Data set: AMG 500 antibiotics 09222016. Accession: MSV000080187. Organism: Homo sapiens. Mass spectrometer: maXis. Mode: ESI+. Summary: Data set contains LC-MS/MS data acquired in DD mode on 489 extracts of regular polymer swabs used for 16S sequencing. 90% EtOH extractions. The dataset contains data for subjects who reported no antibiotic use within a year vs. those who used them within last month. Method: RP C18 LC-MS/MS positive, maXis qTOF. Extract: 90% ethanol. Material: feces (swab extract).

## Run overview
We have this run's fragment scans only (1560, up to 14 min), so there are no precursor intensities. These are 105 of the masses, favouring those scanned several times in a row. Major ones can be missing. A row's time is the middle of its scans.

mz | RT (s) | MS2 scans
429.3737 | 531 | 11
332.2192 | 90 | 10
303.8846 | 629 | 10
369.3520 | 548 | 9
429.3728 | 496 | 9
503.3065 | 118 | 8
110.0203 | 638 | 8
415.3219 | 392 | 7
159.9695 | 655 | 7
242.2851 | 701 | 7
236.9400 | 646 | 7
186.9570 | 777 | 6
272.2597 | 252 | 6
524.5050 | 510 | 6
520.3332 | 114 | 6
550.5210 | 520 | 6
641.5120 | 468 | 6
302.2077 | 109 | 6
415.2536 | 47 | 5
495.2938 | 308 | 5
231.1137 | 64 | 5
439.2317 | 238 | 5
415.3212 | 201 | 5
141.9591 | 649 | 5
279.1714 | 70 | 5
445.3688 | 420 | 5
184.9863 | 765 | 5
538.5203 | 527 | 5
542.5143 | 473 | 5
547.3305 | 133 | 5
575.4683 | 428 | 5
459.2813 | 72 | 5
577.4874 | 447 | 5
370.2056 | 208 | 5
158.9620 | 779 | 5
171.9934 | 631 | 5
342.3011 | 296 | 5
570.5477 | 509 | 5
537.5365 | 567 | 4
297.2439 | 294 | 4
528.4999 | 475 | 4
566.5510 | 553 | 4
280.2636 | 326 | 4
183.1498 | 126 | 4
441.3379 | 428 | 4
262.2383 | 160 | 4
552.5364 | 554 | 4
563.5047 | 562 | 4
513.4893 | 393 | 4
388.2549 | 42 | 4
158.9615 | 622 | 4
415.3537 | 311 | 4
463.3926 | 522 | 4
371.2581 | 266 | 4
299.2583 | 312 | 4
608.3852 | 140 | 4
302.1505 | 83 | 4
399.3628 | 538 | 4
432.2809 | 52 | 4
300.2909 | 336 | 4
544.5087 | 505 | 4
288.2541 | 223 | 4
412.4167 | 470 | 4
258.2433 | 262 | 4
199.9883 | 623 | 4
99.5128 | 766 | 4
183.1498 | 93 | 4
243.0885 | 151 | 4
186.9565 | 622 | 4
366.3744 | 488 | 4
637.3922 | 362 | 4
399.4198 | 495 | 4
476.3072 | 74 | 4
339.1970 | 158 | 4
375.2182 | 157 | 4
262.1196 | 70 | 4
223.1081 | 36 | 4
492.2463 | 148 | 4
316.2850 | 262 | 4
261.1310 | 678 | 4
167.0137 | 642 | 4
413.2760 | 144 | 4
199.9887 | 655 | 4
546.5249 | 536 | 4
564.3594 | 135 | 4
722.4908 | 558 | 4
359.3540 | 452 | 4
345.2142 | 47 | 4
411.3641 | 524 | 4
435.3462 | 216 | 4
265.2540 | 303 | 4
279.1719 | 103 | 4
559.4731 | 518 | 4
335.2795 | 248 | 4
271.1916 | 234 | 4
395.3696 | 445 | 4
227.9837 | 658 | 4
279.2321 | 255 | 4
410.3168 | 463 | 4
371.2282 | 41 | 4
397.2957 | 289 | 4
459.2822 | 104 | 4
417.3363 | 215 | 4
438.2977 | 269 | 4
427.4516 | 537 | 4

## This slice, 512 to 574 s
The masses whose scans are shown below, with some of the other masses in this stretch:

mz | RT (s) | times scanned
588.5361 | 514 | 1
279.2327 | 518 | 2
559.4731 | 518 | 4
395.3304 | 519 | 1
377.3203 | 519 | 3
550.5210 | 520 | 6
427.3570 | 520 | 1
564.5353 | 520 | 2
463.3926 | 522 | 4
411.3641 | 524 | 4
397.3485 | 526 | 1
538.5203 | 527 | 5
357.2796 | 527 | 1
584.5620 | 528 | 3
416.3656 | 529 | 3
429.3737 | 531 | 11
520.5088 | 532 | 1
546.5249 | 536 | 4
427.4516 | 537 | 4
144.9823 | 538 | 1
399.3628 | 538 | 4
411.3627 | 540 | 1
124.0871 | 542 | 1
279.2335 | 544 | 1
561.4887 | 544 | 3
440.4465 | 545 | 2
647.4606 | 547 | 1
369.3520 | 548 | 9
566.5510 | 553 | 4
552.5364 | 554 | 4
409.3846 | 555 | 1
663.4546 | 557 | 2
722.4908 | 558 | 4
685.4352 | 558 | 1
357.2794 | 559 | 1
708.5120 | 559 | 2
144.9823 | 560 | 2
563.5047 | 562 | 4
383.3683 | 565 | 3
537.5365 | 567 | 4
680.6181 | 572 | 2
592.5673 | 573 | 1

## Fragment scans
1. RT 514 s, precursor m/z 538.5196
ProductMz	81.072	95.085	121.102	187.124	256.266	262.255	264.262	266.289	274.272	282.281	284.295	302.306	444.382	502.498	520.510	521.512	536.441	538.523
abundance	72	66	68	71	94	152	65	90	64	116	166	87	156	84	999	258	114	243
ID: Likely formula C34H67NO3 ([M+H]+, ion C34H68NO3+).
Assigned peaks: m/z 95.085 C7H11+ | m/z 121.102 C9H13+ | m/z 262.255 C18H32N+ | m/z 282.281 C18H36NO+ | m/z 284.295 C18H38NO+ | m/z 302.306 C18H40NO2+ | m/z 502.498 C34H64NO+ (2 H2O lost) | m/z 520.510 C34H66NO2+ (H2O lost) | m/z 538.523 precursor

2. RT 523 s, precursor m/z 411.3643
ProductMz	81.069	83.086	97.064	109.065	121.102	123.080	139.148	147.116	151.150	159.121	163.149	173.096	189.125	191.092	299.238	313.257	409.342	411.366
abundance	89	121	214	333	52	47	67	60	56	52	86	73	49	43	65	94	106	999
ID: Likely formula C29H46O ([M+H]+, ion C29H47O+). This scan alone may not settle the call.
Chance of each structure for C29H46O [M+H]+: Stigmasta-4,22-dien-3-one, CCC(C=CC(C)C1CCC2C3CCC4=CC(=O)CCC4(C)C3CCC12C)C(C)C (0.15) | C=C(CCC(C)C1CCC2C3CCC4=CC(=O)CCC4(C)C3CCC12C)C(C)(C)C (0.04) | C=C(C)C(C)(C)CCC(C)C1CCC2C3CCC4=CC(=O)CCC4(C)C3CCC12C (0.03) | other (0.78)
Assigned peaks: m/z 81.069 C6H9+ | m/z 83.086 C6H11+ | m/z 97.064 C6H9O+ | m/z 109.065 C7H9O+ | m/z 121.102 C9H13+ | m/z 123.080 C8H11O+ | m/z 139.148 C10H19+ | m/z 147.116 C11H15+ | m/z 163.149 C12H19+ | m/z 173.096 C12H13O+ | m/z 299.238 C21H31O+ (C8H16 lost) | m/z 411.366 precursor

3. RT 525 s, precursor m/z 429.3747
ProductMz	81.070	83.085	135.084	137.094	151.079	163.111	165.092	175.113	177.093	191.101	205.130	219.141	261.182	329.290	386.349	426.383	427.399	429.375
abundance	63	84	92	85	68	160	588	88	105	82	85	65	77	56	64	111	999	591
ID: Composition C29H49O2+; not identified further. This scan alone may not settle the call.

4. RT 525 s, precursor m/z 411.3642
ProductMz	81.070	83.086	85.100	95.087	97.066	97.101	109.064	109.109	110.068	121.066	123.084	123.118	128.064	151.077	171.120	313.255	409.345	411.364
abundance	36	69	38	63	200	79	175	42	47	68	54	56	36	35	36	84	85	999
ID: Best ion formula, uncertain: C29H47O+. This scan alone may not settle the call.
Chance of each structure for C29H46O [M+H]+: Stigmasta-4,22-dien-3-one, CCC(C=CC(C)C1CCC2C3CCC4=CC(=O)CCC4(C)C3CCC12C)C(C)C (0.06) | C=C(CCC(C)C1CCC2C3CCC4=CC(=O)CCC4(C)C3CCC12C)C(C)(C)C (0.05) | CCC(=CCC(C)C)C(C)C1CCC2C3CCC4=CC(=O)CCC4(C)C3CCC12C (0.04) | C=C(C)C(C)(C)CCC(C)C1CCC2C3CCC4=CC(=O)CCC4(C)C3CCC12C (0.04) | other (0.81)
Assigned peaks: m/z 81.070 C6H9+ | m/z 83.086 C6H11+ | m/z 85.100 C6H13+ | m/z 95.087 C7H11+ | m/z 97.066 C6H9O+ | m/z 97.101 C7H13+ | m/z 109.064 C7H9O+ | m/z 121.066 C8H9O+ | m/z 123.118 C9H15+ | m/z 313.255 C22H33O+ (C7H14 lost) | m/z 411.364 precursor

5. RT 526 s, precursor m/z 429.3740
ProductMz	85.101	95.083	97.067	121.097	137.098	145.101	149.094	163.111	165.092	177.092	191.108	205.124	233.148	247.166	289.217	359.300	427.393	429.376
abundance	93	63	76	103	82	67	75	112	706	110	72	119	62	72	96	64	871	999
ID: Best ion formula, uncertain: C29H49O2+.
Assigned peaks: m/z 85.101 C6H13+ | m/z 145.101 C11H13+ | m/z 163.111 C11H15O+ | m/z 165.092 C10H13O2+ | m/z 177.092 C11H13O2+ | m/z 191.108 C12H15O2+ | m/z 205.124 C13H17O2+ | m/z 289.217 C19H29O2+ (C10H20 lost) | m/z 429.376 precursor

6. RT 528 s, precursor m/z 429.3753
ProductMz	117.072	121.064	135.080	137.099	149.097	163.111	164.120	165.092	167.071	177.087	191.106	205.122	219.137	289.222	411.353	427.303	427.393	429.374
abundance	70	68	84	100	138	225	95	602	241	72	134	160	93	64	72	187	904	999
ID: Composition C29H49O2+; not identified further. This scan alone may not settle the call.
Assigned peaks: m/z 121.064 C8H9O+ | m/z 135.080 C9H11O+ | m/z 149.097 C10H13O+ | m/z 163.111 C11H15O+ | m/z 165.092 C10H13O2+ | m/z 191.106 C12H15O2+ | m/z 205.122 C13H17O2+ | m/z 219.137 C14H19O2+ | m/z 429.374 precursor

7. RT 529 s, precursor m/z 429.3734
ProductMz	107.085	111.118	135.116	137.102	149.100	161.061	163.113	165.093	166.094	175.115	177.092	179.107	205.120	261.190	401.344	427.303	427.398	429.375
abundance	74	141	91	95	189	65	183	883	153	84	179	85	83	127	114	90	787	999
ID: Composition C29H49O2+; not identified further. Much of the strong signal is not assigned to this ion.

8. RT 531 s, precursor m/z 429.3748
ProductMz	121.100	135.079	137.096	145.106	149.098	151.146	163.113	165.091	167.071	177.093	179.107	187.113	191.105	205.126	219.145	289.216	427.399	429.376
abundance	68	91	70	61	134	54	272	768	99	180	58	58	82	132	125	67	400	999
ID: Best ion formula, uncertain: C29H49O2+.
Assigned peaks: m/z 135.079 C9H11O+ | m/z 137.096 C9H13O+ | m/z 163.113 C11H15O+ | m/z 165.091 C10H13O2+ | m/z 179.107 C11H15O2+ | m/z 187.113 C13H15O+ | m/z 191.105 C12H15O2+ | m/z 289.216 C19H29O2+ (C10H20 lost) | m/z 429.376 precursor

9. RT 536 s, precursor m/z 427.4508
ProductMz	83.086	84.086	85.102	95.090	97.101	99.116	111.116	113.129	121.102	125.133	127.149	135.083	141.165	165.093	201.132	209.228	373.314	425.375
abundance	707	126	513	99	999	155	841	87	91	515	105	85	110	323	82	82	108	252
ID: Best ion formula, uncertain: C28H59O2+.
Chance of each structure for C28H58O2 [M+H]+: 1,28-Octacosanediol, OCCCCCCCCCCCCCCCCCCCCCCCCCCCCO (0.18) | other (0.82)
Assigned peaks: m/z 83.086 C6H11+ | m/z 85.102 C6H13+ | m/z 97.101 C7H13+ | m/z 99.116 C7H15+ | m/z 111.116 C8H15+ | m/z 125.133 C9H17+ | m/z 127.149 C9H19+ | m/z 141.165 C10H21+ | m/z 209.228 C15H29+

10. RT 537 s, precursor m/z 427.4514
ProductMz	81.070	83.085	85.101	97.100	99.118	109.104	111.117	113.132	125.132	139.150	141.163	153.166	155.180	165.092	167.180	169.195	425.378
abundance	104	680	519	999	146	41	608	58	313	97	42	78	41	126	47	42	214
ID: Best ion formula, uncertain: C28H59O2+.
Chance of each structure for C28H58O2 [M+H]+: 1,28-Octacosanediol, OCCCCCCCCCCCCCCCCCCCCCCCCCCCCO (0.18) | other (0.82)
Assigned peaks: m/z 81.070 C6H9+ | m/z 83.085 C6H11+ | m/z 85.101 C6H13+ | m/z 97.100 C7H13+ | m/z 99.118 C7H15+ | m/z 111.117 C8H15+ | m/z 113.132 C8H17+ | m/z 125.132 C9H17+ | m/z 155.180 C11H23+ | m/z 167.180 C12H23+ | m/z 169.195 C12H25+

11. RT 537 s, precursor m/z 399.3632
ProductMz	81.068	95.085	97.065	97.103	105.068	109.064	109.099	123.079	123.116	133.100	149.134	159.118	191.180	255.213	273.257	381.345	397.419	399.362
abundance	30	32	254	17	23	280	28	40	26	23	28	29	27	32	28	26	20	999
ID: Tentatively campest-4-en-3-one, CC(C)C(C)CCC(C)C1CCC2C3CCC4=CC(=O)CCC4(C)C3CCC12C (C28H46O, [M+H]+).
Chance of each structure for C28H46O [M+H]+: campest-4-en-3-one, CC(C)C(C)CCC(C)C1CCC2C3CCC4=CC(=O)CCC4(C)C3CCC12C (0.66) | CCC(C)CCCC(C)C1CCC2C3CCC4=CC(=O)CCC4(C)C3CCC12C (0.03) | other (0.31)
Assigned peaks: m/z 95.085 C7H11+ | m/z 97.065 C6H9O+ | m/z 109.064 C7H9O+ | m/z 123.116 C9H15+ | m/z 133.100 C10H13+ | m/z 149.134 C11H17+ | m/z 159.118 C12H15+ | m/z 191.180 C14H23+ | m/z 273.257 C20H33+ (C8H14O lost) | m/z 399.362 precursor

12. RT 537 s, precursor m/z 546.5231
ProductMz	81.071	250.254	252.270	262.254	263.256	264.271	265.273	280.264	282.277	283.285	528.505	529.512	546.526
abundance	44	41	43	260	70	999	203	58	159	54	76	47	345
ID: Composition C36H68NO2+; not identified further.

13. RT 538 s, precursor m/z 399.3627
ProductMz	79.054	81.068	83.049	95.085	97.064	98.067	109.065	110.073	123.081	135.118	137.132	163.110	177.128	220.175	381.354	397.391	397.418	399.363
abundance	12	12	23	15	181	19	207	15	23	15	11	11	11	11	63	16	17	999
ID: Tentatively campest-4-en-3-one, CC(C)C(C)CCC(C)C1CCC2C3CCC4=CC(=O)CCC4(C)C3CCC12C (C28H46O, [M+H]+).
Chance of each structure for C28H46O [M+H]+: campest-4-en-3-one, CC(C)C(C)CCC(C)C1CCC2C3CCC4=CC(=O)CCC4(C)C3CCC12C (0.67) | CCC(C)CCCC(C)C1CCC2C3CCC4=CC(=O)CCC4(C)C3CCC12C (0.03) | other (0.30)
Assigned peaks: m/z 79.054 C6H7+ | m/z 83.049 C5H7O+ | m/z 95.085 C7H11+ | m/z 109.065 C7H9O+ | m/z 123.081 C8H11O+ | m/z 135.118 C10H15+ | m/z 137.132 C10H17+ | m/z 177.128 C12H17O+ | m/z 381.354 C28H45+ (H2O lost) | m/z 399.363 precursor

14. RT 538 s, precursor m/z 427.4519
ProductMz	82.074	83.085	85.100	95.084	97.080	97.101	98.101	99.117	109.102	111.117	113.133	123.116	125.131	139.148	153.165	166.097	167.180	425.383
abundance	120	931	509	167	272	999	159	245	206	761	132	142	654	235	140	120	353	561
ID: Best ion formula, uncertain: C28H59O2+.
Chance of each structure for C28H58O2 [M+H]+: 1,28-Octacosanediol, OCCCCCCCCCCCCCCCCCCCCCCCCCCCCO (0.17) | other (0.83)
Assigned peaks: m/z 83.085 C6H11+ | m/z 85.100 C6H13+ | m/z 97.101 C7H13+ | m/z 99.117 C7H15+ | m/z 109.102 C8H13+ | m/z 111.117 C8H15+ | m/z 113.133 C8H17+ | m/z 123.116 C9H15+ | m/z 139.148 C10H19+ | m/z 153.165 C11H21+ | m/z 167.180 C12H23+

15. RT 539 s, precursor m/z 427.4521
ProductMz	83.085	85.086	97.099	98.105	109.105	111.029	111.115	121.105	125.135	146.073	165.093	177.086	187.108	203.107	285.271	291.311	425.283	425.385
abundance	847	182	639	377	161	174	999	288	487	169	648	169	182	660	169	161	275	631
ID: Fragments with one fitting formula: 83.085 C6H11+. No formula scored well. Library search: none.

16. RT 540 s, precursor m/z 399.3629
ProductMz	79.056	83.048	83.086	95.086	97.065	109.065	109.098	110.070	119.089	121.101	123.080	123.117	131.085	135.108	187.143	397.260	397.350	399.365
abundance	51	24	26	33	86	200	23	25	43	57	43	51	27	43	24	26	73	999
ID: Likely formula C28H46O ([M+H]+, ion C28H47O+).
Chance of each structure for C28H46O [M+H]+: CCC(C)CCCC(C)C1CCC2C3CCC4=CC(=O)CCC4(C)C3CCC12C (0.22) | campest-4-en-3-one, CC(C)C(C)CCC(C)C1CCC2C3CCC4=CC(=O)CCC4(C)C3CCC12C (0.06) | CC(C)CCCC(C)C1CCC2C3C(C)CC4=CC(=O)CCC4(C)C3CCC12C (0.04) | Brassicasterol, CC(C)C(C)C=CC(C)C1CCC2C3CC=C4CC(O)CCC4(C)C3CCC12C (0.04) | other (0.64)
Assigned peaks: m/z 83.086 C6H11+ | m/z 95.086 C7H11+ | m/z 97.065 C6H9O+ | m/z 109.065 C7H9O+ | m/z 121.101 C9H13+ | m/z 123.080 C8H11O+ | m/z 123.117 C9H15+ | m/z 131.085 C10H11+ | m/z 399.365 precursor

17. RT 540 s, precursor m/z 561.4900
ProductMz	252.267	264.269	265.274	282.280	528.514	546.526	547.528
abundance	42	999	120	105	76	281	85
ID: Best ion formula, uncertain: C36H65O4+. This scan alone may not settle the call. Much of the strong signal is not assigned to this ion.

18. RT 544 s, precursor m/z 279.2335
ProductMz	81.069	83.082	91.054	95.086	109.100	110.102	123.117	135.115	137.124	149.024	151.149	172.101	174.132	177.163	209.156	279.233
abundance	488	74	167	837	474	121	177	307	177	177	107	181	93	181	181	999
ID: Likely formula C18H30O2 ([M+H]+, ion C18H31O2+).
Assigned peaks: m/z 81.069 C6H9+ (C12H22O2 lost) | m/z 91.054 C7H7+ (C11H24O2 lost) | m/z 95.086 C7H11+ (C11H20O2 lost) | m/z 109.100 C8H13+ (C10H18O2 lost) | m/z 123.117 C9H15+ (C9H16O2 lost) | m/z 151.149 C11H19+ (C7H12O2 lost) | m/z 177.163 C13H21+ (C5H10O2 lost) | m/z 279.233 precursor

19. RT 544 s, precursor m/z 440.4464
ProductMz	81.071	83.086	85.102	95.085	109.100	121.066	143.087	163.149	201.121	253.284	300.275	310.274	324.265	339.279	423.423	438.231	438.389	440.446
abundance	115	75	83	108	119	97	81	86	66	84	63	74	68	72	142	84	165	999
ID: Best ion formula, uncertain: C28H58NO2+.

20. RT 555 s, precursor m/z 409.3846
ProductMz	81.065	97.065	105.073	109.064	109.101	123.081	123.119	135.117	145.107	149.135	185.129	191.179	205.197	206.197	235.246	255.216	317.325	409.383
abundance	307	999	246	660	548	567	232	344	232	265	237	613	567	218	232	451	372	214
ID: Possibly a dimer of the ion at 205.197. Fragments with one fitting formula: 135.117 C10H15+, 109.101 C8H13+. No formula scored well. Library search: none.

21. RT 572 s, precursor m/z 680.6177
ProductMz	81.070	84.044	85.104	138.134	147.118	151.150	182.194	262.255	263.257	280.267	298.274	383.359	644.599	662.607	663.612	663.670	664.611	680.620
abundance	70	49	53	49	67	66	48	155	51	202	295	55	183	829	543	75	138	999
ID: Probably Cer 42:2;O4, C42H81NO5, as [M+H]+.
Assigned peaks: m/z 81.070 C6H9+ | m/z 84.044 C4H6NO+ | m/z 147.118 C11H15+ | m/z 262.255 C18H32N+ | m/z 298.274 C18H36NO2+ | m/z 644.599 C42H78NO3+ (2 H2O lost) | m/z 662.607 C42H80NO4+ (H2O lost) | m/z 680.620 precursor

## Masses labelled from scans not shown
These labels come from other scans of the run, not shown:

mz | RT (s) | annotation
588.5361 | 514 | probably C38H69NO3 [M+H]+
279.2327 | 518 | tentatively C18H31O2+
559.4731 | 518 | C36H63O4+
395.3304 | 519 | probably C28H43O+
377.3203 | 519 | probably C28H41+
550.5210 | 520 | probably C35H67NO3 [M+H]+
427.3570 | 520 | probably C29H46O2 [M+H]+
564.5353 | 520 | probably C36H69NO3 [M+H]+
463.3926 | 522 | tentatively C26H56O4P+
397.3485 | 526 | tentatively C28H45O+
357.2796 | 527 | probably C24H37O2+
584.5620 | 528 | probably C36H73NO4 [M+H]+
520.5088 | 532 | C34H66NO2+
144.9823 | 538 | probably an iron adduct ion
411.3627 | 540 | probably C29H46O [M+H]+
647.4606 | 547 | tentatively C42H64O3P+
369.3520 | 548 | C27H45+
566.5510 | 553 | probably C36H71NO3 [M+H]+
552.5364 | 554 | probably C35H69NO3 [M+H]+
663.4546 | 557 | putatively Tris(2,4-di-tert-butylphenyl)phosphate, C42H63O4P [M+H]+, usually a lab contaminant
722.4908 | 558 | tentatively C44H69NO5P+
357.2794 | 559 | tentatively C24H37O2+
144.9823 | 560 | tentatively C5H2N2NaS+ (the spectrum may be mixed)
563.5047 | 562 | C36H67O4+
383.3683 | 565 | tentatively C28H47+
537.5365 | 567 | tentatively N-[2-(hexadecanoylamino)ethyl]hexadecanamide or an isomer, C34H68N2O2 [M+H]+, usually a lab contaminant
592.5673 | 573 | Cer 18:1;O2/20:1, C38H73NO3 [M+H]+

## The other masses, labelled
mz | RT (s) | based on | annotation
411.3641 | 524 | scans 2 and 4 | probably C29H46O [M+H]+
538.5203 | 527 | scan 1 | probably C34H67NO3 [M+H]+
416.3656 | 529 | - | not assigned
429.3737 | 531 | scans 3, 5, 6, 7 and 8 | probably C29H49O2+
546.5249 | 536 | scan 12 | probably C36H68NO2+
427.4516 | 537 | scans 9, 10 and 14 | tentatively C28H59O2+
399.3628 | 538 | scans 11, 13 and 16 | tentatively campest-4-en-3-one, C28H46O [M+H]+
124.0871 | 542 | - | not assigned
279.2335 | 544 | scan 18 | probably C18H30O2 [M+H]+
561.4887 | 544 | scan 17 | tentatively C36H65O4+ (the spectrum may be mixed)
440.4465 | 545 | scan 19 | tentatively C28H58NO2+
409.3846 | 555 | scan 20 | not assigned
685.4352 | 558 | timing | probably [M+Na]+ of the molecule that gives 663.4546 (putatively Tris(2,4-di-tert-butylphenyl)phosphate), usually a lab contaminant
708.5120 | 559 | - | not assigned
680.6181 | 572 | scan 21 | likely Cer 42:2;O4, C42H81NO5 [M+H]+

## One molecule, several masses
- At 557 s, 2 masses probably come from one molecule, putatively Tris(2,4-di-tert-butylphenyl)phosphate (C42H63O4P), usually a lab contaminant: 663.4546 [M+H]+ and 685.4352 [M+Na]+.